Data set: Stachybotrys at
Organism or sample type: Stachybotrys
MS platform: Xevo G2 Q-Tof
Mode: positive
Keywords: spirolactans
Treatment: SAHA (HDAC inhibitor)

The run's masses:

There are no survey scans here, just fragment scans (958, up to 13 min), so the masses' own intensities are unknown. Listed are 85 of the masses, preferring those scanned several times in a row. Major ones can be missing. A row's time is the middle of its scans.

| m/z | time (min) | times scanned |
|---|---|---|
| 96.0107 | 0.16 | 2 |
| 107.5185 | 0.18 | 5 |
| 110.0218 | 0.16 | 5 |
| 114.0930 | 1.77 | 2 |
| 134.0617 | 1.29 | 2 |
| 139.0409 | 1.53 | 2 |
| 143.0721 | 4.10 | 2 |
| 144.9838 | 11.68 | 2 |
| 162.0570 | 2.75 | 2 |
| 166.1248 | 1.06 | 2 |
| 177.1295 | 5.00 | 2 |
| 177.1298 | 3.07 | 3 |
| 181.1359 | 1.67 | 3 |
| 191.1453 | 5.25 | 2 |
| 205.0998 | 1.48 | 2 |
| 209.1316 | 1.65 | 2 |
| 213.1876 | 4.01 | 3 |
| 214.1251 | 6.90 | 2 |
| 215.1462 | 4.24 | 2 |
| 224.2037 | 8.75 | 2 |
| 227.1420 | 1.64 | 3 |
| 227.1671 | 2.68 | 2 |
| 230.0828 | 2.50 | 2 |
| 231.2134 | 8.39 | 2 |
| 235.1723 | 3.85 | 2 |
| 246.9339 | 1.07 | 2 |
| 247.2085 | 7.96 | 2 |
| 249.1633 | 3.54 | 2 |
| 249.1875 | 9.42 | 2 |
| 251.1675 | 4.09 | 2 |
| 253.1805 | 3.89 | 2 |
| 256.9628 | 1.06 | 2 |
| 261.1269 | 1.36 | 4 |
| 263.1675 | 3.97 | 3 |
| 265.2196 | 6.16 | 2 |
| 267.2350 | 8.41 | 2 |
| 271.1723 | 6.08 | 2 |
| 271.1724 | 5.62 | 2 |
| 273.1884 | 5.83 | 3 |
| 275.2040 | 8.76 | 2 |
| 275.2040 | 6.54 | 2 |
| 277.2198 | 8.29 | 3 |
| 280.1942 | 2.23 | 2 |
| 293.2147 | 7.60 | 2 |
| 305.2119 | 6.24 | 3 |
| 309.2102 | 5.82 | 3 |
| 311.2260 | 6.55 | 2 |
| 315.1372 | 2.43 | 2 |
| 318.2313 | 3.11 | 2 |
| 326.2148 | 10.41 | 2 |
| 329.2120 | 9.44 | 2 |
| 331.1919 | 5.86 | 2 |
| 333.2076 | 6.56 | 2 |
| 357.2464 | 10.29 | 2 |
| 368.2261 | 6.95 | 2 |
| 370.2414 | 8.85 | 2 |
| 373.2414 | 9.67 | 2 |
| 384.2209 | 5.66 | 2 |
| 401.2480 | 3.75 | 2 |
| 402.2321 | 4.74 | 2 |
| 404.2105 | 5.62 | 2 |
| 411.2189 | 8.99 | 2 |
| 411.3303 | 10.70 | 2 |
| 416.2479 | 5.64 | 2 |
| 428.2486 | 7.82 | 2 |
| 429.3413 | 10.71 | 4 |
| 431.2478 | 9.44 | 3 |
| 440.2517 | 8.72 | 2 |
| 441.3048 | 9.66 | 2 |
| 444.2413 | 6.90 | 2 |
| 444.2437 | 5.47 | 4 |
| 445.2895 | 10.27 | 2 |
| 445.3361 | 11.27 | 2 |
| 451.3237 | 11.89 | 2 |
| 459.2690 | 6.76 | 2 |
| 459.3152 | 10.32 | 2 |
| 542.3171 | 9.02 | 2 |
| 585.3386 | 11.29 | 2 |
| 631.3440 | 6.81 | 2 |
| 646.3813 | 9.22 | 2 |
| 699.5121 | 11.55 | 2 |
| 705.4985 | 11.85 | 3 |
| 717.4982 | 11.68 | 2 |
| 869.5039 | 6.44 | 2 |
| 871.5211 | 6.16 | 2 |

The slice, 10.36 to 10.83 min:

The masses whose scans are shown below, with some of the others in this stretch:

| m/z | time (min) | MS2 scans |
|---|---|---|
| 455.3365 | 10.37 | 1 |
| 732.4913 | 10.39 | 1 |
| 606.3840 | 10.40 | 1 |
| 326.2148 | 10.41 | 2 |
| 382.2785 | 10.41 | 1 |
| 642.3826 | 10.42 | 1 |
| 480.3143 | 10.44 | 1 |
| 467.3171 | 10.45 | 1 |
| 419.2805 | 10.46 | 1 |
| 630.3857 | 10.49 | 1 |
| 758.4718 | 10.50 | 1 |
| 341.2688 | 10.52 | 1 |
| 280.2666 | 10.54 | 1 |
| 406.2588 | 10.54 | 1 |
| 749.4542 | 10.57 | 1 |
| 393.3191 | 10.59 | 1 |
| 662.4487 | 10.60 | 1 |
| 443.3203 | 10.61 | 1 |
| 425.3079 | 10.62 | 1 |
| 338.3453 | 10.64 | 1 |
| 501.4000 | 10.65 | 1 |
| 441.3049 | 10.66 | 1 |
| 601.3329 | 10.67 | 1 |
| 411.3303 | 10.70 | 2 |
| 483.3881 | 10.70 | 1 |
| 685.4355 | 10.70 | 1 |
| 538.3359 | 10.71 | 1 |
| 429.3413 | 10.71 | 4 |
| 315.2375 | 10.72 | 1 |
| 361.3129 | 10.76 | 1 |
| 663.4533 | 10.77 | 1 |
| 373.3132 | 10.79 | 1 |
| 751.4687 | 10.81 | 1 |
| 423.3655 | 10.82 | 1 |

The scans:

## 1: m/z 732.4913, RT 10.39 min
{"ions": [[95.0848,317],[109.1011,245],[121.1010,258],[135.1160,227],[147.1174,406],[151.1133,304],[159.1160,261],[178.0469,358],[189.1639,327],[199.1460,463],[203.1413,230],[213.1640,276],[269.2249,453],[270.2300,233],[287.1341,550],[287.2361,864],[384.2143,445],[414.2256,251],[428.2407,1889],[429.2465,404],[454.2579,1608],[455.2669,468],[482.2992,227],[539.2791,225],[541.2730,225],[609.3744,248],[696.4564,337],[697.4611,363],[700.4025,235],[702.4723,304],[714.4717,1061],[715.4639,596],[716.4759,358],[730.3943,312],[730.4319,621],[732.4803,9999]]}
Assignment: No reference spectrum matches. No confident formula. Precursor loses H2O to 714.4717, CH2O to 702.4723. Fragments with one fitting formula: 159.1160 C12H15+, 147.1174 C11H15+, 135.1160 C10H15+, 109.1011 C8H13+, 95.0848 C7H11+.

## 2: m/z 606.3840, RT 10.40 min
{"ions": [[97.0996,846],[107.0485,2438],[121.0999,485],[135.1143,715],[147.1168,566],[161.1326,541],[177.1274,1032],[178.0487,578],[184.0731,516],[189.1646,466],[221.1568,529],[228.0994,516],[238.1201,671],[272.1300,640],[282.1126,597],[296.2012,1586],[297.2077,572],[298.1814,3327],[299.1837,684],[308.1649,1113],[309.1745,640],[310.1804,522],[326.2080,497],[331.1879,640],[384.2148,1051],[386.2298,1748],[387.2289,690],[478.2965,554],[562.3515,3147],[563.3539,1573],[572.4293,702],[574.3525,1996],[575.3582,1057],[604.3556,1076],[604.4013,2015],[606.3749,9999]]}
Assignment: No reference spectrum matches. Ranked ion formulas (unconfirmed): C30H57NO9P+ 0.22. Precursor loses CH4O to 574.3525. Fragments with one fitting formula: 161.1326 C12H17+, 147.1168 C11H15+.

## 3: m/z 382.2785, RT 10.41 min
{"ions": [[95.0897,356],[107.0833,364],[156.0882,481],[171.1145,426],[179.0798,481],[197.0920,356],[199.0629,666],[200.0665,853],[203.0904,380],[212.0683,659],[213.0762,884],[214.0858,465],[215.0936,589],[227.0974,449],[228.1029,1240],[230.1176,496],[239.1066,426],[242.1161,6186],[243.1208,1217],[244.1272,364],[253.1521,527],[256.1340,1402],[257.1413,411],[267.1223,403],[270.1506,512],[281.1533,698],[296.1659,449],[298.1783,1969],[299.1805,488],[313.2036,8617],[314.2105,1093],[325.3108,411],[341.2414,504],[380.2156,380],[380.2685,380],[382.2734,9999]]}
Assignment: C25H36NO2+; most likely C25H35NO2 as [M+H]+. No structure assigned.

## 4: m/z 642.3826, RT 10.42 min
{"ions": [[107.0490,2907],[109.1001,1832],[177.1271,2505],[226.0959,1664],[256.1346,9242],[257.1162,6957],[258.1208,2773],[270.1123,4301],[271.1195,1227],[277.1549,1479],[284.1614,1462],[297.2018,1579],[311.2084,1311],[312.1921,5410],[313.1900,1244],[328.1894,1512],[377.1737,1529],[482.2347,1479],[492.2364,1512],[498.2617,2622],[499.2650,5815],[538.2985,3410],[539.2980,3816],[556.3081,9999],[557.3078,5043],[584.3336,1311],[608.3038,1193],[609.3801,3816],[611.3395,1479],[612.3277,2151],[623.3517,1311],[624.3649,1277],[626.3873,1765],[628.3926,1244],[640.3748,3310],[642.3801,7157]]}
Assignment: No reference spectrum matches. No confident formula. Precursor loses H2O to 624.3649.

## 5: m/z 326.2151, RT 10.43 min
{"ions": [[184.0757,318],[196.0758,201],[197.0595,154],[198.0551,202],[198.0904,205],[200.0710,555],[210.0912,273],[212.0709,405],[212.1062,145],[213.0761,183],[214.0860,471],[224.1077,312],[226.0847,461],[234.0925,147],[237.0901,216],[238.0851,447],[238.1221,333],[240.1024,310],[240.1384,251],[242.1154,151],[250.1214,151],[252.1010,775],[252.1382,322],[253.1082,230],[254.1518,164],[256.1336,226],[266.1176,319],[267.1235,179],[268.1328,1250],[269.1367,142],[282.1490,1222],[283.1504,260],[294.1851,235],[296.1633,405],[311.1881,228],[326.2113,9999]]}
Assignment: C21H28NO2+; most likely C21H27NO2 as [M+H]+. No structure assigned.

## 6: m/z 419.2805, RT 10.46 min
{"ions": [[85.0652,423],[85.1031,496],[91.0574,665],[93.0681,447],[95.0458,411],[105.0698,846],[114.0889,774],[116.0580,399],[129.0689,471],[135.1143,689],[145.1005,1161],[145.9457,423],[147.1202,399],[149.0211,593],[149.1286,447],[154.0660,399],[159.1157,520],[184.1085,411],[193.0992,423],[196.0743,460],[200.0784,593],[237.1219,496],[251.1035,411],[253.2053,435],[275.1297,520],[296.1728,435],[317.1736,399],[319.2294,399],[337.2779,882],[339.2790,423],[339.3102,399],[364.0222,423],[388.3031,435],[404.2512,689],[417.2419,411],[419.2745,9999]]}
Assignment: Assigned product ions: 145.1005 C11H13+, 105.0698 C8H9+. Best ion formula, uncertain: C23H40NaO5+.

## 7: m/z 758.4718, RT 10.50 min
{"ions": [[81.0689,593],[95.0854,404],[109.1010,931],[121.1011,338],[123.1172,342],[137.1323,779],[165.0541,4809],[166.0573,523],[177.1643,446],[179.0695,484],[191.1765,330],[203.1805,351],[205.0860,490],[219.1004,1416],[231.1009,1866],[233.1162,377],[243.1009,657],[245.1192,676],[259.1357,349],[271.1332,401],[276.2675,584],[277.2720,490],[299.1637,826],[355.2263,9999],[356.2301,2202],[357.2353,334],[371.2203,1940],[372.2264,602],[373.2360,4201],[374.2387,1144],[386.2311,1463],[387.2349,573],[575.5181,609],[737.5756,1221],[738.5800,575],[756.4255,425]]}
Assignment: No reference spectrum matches. No confident formula. Fragments with one fitting formula: 137.1323 C10H17+, 109.1010 C8H13+.

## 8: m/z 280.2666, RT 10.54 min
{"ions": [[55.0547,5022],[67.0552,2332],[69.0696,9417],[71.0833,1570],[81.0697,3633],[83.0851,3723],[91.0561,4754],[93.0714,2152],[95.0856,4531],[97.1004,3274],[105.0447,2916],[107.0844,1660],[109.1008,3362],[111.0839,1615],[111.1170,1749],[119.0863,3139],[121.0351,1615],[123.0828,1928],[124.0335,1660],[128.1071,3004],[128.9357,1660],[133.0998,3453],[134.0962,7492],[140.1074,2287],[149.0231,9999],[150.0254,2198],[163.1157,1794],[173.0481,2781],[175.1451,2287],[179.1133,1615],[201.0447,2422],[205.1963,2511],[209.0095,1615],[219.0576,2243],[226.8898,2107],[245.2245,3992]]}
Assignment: The ion is C18H34NO+.

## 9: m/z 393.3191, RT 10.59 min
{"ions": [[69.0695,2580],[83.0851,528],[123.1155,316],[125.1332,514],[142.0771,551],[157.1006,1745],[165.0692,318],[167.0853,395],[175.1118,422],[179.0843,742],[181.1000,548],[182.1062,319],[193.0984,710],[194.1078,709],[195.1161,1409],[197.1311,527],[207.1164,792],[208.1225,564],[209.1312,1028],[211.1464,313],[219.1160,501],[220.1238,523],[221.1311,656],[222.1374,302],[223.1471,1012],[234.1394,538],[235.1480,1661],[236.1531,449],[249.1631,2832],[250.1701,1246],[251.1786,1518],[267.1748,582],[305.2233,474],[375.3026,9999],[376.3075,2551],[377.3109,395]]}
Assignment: Assigned ions: 375.3026 C28H39+, 251.1786 C19H23+, 249.1631 C19H21+, 235.1480 C18H19+, 157.1006 C12H13+, 69.0695 C5H9+. The ion is C28H41O+.

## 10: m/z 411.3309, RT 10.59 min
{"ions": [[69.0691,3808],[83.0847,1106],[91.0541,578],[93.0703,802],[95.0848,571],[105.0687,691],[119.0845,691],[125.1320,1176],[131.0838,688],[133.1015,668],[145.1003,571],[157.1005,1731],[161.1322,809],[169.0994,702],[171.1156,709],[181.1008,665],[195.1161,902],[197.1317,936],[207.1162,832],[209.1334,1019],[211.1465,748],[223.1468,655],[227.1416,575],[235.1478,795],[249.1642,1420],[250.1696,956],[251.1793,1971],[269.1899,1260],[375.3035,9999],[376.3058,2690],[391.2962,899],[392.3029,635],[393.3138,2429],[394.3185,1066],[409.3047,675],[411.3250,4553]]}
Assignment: Assigned product ions: 375.3035 C28H39+, 69.0691 C5H9+. The ion is C28H43O2+.

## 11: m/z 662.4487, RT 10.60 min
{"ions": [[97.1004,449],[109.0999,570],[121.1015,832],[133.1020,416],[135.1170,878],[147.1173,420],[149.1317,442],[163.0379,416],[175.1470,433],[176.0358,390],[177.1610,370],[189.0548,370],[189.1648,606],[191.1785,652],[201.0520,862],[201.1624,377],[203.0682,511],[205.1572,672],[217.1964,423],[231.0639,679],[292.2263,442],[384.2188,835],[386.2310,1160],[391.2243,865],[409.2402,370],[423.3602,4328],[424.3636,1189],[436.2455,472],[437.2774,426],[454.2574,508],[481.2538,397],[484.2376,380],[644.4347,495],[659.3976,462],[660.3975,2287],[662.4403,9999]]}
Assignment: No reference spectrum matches. No confident formula. Fragments with one fitting formula: 149.1317 C11H17+, 147.1173 C11H15+, 135.1170 C10H15+, 97.1004 C7H13+.

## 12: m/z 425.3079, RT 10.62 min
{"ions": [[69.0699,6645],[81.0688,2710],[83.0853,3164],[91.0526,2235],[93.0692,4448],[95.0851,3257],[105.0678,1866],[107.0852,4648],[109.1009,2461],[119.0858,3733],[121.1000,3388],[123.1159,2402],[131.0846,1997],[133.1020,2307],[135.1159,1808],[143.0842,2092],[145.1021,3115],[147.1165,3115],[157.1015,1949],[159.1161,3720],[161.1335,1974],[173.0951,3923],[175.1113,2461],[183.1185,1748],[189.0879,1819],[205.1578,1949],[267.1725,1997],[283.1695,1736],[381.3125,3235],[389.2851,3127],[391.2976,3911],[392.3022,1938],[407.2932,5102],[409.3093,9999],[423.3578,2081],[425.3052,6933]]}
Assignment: Best ion formula, uncertain: C28H41O3+.

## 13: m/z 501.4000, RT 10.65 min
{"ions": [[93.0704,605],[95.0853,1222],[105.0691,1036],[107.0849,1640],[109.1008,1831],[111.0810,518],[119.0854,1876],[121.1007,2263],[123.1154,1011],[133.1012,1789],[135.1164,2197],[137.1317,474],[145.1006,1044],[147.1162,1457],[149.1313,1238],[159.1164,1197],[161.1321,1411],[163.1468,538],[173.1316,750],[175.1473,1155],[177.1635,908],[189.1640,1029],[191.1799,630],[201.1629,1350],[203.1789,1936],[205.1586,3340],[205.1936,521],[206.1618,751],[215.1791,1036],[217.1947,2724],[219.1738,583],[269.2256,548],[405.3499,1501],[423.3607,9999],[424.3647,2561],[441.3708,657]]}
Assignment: Peaks explained: 217.1947 C16H25+, 203.1789 C15H23+, 135.1164 C10H15+. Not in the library, but it fragments like 2alpha-acetoxy-3beta,22alpha-stictandiol (CC(=O)OC1CC2(C)C(CCC3(C)C2CCC2C4(C)CCC(C)(C)C(O)C4CCC23C)C(C)(C)C1O) offset by -2.0157 = -H2. Formula C32H52O4, [M+H]+. The formula is firmer than the structure.

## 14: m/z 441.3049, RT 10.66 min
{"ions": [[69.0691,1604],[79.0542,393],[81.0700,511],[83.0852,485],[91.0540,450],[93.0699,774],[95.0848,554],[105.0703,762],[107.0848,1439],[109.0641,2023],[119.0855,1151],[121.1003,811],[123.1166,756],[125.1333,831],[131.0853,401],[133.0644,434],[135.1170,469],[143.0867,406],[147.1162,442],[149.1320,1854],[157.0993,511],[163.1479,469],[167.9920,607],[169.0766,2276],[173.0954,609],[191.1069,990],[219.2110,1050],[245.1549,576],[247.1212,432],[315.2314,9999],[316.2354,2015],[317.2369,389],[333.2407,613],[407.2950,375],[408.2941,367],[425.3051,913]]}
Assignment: C28H41O4+; most likely C28H40O4 as [M+H]+. No structure assigned.
Chance of each structure for C28H40O4 [M+H]+: Jiangxienone, CC(C)C(C)C=CC(C)C1CCC2C(=CC(=O)OC3(C)CCC=CC3=O)C(=O)CCC21C, p=16%; none of these, p=84%

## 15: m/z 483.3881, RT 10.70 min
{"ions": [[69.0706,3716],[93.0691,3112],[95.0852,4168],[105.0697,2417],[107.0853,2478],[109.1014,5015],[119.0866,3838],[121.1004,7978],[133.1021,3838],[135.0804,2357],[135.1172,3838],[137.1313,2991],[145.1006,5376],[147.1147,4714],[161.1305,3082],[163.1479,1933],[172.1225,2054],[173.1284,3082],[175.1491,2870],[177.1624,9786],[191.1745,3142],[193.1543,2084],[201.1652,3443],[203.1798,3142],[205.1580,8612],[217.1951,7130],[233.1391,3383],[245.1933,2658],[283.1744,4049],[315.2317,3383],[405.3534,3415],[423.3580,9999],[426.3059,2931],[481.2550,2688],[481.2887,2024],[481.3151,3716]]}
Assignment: The ion is C32H51O3+.

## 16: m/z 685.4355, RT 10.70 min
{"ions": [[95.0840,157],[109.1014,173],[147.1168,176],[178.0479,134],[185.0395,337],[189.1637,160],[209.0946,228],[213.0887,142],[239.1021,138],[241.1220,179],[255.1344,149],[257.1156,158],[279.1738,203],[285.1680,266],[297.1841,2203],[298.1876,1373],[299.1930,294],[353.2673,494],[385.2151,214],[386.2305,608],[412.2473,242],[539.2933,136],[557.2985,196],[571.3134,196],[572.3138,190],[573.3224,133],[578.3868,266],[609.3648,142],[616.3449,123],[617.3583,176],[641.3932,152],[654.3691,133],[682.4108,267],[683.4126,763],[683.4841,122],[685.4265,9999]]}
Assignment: Best ion formula, uncertain: C38H62NaO9+. This scan alone may not settle the call.
Chance of each structure for C38H62O9 [M+Na]+: CC(=O)OC1CCC2(C)C(CCC3(C)C2CCC2C4C(C(C)C)CCC4(C(=O)OC4OC(CO)C(O)C(O)C4O)CCC23C)C1(C)C, p=11%; none of these, p=89%

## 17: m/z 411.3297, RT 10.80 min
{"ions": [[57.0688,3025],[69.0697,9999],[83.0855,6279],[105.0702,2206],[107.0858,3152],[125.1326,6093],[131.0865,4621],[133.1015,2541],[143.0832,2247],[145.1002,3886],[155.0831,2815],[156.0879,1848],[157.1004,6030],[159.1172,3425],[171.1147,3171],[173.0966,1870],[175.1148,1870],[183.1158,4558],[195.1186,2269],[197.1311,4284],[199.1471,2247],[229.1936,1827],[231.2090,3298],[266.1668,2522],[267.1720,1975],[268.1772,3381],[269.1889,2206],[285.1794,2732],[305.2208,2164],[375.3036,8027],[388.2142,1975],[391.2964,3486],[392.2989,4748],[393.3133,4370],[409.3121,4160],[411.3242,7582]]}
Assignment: Peaks explained: 375.3036 C28H39+, 125.1326 C9H17+, 83.0855 C6H11+, 69.0697 C5H9+. Best ion formula, uncertain: C28H43O2+. Likely class: Steroids and steroid derivatives.

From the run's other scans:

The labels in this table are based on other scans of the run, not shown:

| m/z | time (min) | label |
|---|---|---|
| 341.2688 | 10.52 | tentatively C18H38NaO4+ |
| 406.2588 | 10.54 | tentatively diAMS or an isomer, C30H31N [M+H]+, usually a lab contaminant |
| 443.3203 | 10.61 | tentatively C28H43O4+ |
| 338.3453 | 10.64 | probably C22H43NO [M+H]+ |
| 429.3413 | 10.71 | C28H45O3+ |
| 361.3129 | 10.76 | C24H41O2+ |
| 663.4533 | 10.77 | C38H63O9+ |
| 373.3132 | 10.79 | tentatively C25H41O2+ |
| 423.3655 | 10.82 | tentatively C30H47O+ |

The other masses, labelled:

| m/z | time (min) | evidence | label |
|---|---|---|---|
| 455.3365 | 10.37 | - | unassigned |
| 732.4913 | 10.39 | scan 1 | unassigned |
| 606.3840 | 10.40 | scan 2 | unassigned |
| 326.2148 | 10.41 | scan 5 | probably C21H27NO2 [M+H]+ |
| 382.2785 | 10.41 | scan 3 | probably C25H35NO2 [M+H]+ |
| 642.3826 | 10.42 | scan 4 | unassigned |
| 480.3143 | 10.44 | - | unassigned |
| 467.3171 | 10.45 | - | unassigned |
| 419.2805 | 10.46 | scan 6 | tentatively C23H40NaO5+ |
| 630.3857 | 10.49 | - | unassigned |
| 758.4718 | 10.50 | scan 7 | unassigned |
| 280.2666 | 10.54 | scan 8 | C18H34NO+ |
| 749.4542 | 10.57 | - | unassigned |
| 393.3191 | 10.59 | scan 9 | C28H41O+ |
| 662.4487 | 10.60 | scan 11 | unassigned |
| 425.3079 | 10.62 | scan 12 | tentatively C28H41O3+ |
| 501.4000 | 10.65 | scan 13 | probably C32H52O4 [M+H]+ |
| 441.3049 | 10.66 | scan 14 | probably C28H40O4 [M+H]+ |
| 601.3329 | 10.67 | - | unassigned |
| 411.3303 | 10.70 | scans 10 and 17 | C28H43O2+ |
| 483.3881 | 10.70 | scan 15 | C32H51O3+ |
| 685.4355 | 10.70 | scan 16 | tentatively C38H62NaO9+ |
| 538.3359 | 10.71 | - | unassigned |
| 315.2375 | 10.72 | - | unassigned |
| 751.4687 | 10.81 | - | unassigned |